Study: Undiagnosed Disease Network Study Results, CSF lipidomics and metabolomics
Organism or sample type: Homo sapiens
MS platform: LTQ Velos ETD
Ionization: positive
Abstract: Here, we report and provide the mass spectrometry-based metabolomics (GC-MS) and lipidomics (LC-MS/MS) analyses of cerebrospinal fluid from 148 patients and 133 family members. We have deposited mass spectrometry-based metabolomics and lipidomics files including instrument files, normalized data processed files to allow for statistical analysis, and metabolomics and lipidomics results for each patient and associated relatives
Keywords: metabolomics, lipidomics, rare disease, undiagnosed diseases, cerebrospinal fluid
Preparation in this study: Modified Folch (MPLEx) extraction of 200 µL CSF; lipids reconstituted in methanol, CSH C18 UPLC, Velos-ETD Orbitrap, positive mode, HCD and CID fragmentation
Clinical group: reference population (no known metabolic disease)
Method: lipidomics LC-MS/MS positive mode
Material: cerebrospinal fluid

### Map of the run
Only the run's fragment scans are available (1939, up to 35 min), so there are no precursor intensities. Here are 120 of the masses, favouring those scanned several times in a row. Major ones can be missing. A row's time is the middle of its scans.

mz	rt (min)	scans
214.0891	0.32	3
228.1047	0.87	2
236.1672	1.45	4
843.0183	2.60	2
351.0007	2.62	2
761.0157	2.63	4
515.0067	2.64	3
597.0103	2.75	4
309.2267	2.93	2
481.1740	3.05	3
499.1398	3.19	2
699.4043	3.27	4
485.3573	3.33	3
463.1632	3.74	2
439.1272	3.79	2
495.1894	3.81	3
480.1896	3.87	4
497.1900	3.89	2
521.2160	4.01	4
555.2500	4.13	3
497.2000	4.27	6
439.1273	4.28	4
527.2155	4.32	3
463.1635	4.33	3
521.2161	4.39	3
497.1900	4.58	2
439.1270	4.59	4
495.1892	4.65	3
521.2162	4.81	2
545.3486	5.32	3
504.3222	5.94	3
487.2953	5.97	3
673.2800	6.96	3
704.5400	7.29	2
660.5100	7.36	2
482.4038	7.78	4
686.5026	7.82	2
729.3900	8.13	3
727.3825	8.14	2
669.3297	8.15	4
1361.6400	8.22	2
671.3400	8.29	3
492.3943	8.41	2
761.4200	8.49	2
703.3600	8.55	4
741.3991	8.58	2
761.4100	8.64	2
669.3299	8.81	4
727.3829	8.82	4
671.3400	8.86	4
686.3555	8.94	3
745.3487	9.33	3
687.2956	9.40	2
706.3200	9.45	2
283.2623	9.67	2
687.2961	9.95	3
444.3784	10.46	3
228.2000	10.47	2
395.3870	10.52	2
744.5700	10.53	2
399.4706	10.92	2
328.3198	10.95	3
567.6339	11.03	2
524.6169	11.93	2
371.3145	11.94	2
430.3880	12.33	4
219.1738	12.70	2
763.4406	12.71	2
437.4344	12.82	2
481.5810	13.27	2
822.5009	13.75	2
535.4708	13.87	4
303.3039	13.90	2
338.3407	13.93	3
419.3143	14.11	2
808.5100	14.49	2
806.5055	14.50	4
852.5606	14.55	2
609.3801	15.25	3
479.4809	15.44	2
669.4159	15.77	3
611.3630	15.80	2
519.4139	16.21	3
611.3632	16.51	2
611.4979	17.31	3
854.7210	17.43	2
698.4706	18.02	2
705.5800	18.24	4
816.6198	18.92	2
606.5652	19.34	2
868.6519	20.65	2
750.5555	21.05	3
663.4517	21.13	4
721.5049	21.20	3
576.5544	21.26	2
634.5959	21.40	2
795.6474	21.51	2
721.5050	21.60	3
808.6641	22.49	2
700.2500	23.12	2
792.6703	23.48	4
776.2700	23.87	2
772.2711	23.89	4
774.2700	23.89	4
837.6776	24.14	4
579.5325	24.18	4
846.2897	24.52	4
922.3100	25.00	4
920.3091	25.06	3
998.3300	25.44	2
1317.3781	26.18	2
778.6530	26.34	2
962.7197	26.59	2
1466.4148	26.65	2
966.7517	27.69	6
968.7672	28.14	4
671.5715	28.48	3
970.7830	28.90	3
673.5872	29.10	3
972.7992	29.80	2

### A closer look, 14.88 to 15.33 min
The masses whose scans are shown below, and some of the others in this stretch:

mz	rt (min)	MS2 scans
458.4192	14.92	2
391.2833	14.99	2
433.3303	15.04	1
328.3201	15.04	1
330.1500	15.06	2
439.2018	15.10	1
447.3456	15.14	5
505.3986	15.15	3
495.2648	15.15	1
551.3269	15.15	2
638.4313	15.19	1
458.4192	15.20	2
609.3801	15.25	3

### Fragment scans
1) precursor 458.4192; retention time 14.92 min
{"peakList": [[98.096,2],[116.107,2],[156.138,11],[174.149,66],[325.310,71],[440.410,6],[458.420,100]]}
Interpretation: Tentative composition C27H56NO4+. A better scan would help confirm this.
Peak formulas, by exact mass: 156.138 C9H18NO+; 174.149 C9H20NO2+; 325.310 C21H41O2+ (loss of C6H15NO2); 440.410 C27H54NO3+ (loss of H2O); 458.420 precursor

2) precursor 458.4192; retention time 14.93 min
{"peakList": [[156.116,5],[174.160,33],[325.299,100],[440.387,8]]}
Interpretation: Tentative composition C27H56NO4+. A better scan would help confirm this.

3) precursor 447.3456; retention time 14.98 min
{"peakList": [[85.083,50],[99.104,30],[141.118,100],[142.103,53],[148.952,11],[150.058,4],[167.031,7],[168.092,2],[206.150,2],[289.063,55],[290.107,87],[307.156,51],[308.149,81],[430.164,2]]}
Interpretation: Composition C28H47O4+; not identified further. A better scan would help confirm this. Much of the strong signal is not assigned to this ion.

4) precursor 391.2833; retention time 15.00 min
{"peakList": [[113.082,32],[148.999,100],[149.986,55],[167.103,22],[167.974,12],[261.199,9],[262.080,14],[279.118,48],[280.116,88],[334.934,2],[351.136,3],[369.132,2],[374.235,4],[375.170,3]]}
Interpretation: Composition C24H39O4+; not identified further. A better scan would help confirm this. Much of the strong signal is not assigned to this ion.

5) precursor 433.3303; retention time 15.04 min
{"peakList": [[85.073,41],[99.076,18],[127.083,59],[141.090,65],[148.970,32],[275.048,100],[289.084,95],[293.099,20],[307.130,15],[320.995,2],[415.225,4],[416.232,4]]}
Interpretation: Tentative composition C27H45O4+. A better scan would help confirm this. Much of the strong signal is not assigned to this ion.

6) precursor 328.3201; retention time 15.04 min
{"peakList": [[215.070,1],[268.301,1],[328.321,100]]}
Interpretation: Composition C20H42NO2+; not identified further. A better scan would help confirm this.
Peak formulas, by exact mass: 268.301 C18H38N+ (loss of C2H4O2); 328.321 precursor

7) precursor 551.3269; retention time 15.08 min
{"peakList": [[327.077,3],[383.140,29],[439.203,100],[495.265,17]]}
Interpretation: Tentatively bis(2,4-ditert-butylphenyl) phenyl phosphate, CC(C)(C)c1ccc(OP(=O)(Oc2ccccc2)Oc2ccc(C(C)(C)C)cc2C(C)(C)C)c(C(C)(C)C)c1 (C34H47O4P, [M+H]+).
Ranked candidates for C34H47O4P [M+H]+: bis(2,4-ditert-butylphenyl) phenyl phosphate, CC(C)(C)c1ccc(OP(=O)(Oc2ccccc2)Oc2ccc(C(C)(C)C)cc2C(C)(C)C)c(C(C)(C)C)c1 0.55; not listed 0.45
Peak formulas, by exact mass: 383.140 C22H24O4P+ (loss of C12H24); 439.203 C26H32O4P+ (loss of C8H16); 495.265 C30H40O4P+ (loss of C4H8)

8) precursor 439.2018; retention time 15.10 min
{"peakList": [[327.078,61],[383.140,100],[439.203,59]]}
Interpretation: Likely formula C26H31O4P ([M+H]+, ion C26H32O4P+).
Peak formulas, by exact mass: 327.078 C18H16O4P+ (loss of C8H16); 383.140 C22H24O4P+ (loss of C4H8); 439.203 precursor

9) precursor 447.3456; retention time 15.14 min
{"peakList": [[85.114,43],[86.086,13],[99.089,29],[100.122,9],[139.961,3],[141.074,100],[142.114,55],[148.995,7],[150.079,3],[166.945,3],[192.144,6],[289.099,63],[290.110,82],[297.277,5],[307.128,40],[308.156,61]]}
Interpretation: Composition C28H47O4+; not identified further. A better scan would help confirm this. Much of the strong signal is not assigned to this ion.

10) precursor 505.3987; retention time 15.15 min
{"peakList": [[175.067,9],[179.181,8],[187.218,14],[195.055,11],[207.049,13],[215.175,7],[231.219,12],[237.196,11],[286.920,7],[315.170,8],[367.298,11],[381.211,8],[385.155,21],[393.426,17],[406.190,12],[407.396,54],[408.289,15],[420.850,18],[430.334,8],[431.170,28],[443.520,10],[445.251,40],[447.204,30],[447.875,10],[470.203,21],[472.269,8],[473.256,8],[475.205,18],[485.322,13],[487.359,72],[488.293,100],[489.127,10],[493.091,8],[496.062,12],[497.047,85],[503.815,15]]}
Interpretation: Tentative composition C30H53N2O4+. A better scan would help confirm this. Much of the strong signal is not assigned to this ion.

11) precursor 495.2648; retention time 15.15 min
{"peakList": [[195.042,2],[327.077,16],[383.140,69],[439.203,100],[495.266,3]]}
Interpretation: Tentatively tris(4-tert-butylphenyl) phosphate, CC(C)(C)c1ccc(OP(=O)(Oc2ccc(C(C)(C)C)cc2)Oc2ccc(C(C)(C)C)cc2)cc1 (C30H39O4P, [M+H]+). Likely class: Organic phosphoric acids and derivatives.
Ranked candidates for C30H39O4P [M+H]+: tris(4-tert-butylphenyl) phosphate, CC(C)(C)c1ccc(OP(=O)(Oc2ccc(C(C)(C)C)cc2)Oc2ccc(C(C)(C)C)cc2)cc1 0.53; Tris(tert-butylphenyl) phosphate, CC(C)(C)c1ccccc1OP(=O)(Oc1ccccc1C(C)(C)C)Oc1ccccc1C(C)(C)C 0.09; tris[4-(2-methylpropyl)phenyl] phosphate, CC(C)Cc1ccc(OP(=O)(Oc2ccc(CC(C)C)cc2)Oc2ccc(CC(C)C)cc2)cc1 0.06; not listed 0.32
Peak formulas, by exact mass: 327.077 C18H16O4P+ (loss of C12H24); 383.140 C22H24O4P+ (loss of C8H16); 439.203 C26H32O4P+ (loss of C4H8); 495.266 precursor

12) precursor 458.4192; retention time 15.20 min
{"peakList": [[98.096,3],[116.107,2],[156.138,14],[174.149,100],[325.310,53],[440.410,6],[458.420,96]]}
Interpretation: Tentative composition C27H56NO4+. A better scan would help confirm this.
Peak formulas, by exact mass: 156.138 C9H18NO+; 174.149 C9H20NO2+; 325.310 C21H41O2+ (loss of C6H15NO2); 440.410 C27H54NO3+ (loss of H2O); 458.420 precursor

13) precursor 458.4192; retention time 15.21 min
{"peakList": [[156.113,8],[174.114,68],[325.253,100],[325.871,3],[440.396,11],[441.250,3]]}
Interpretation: Tentative composition C27H56NO4+. A better scan would help confirm this.

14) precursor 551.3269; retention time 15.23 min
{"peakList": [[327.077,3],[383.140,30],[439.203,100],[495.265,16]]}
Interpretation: Tentatively bis(2,4-ditert-butylphenyl) phenyl phosphate, CC(C)(C)c1ccc(OP(=O)(Oc2ccccc2)Oc2ccc(C(C)(C)C)cc2C(C)(C)C)c(C(C)(C)C)c1 (C34H47O4P, [M+H]+).
Ranked candidates for C34H47O4P [M+H]+: bis(2,4-ditert-butylphenyl) phenyl phosphate, CC(C)(C)c1ccc(OP(=O)(Oc2ccccc2)Oc2ccc(C(C)(C)C)cc2C(C)(C)C)c(C(C)(C)C)c1 0.55; not listed 0.45
Peak formulas, by exact mass: 383.140 C22H24O4P+ (loss of C12H24); 439.203 C26H32O4P+ (loss of C8H16); 495.265 C30H40O4P+ (loss of C4H8)

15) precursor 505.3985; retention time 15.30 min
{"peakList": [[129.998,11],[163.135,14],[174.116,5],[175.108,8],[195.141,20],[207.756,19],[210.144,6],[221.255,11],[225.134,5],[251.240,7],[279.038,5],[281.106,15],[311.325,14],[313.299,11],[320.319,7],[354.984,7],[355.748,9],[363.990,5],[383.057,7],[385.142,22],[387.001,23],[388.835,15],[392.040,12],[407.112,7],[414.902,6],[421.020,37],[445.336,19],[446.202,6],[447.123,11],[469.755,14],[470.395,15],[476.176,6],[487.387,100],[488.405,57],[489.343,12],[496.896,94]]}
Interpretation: Tentative composition C30H53N2O4+. Much of the strong signal is not assigned to this ion.

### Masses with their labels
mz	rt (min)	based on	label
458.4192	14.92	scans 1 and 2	tentatively C27H56NO4+
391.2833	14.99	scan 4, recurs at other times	probably C24H39O4+ (the spectrum may be mixed) (perhaps background, or a peak's tail)
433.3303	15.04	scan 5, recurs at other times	tentatively C27H45O4+ (the spectrum may be mixed) (perhaps background, or a peak's tail)
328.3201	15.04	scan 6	probably C20H42NO2+
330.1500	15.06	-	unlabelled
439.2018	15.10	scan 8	probably C26H31O4P [M+H]+
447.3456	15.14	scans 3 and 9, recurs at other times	probably C28H47O4+ (the spectrum may be mixed) (perhaps background, or a peak's tail)
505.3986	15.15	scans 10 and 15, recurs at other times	tentatively C30H53N2O4+ (the spectrum may be mixed) (perhaps background, or a peak's tail)
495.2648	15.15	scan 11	tentatively tris(4-tert-butylphenyl) phosphate, C30H39O4P [M+H]+, usually a lab contaminant
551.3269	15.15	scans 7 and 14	tentatively bis(2,4-ditert-butylphenyl) phenyl phosphate, C34H47O4P [M+H]+, usually a lab contaminant
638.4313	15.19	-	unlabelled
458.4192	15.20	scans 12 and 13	tentatively C27H56NO4+
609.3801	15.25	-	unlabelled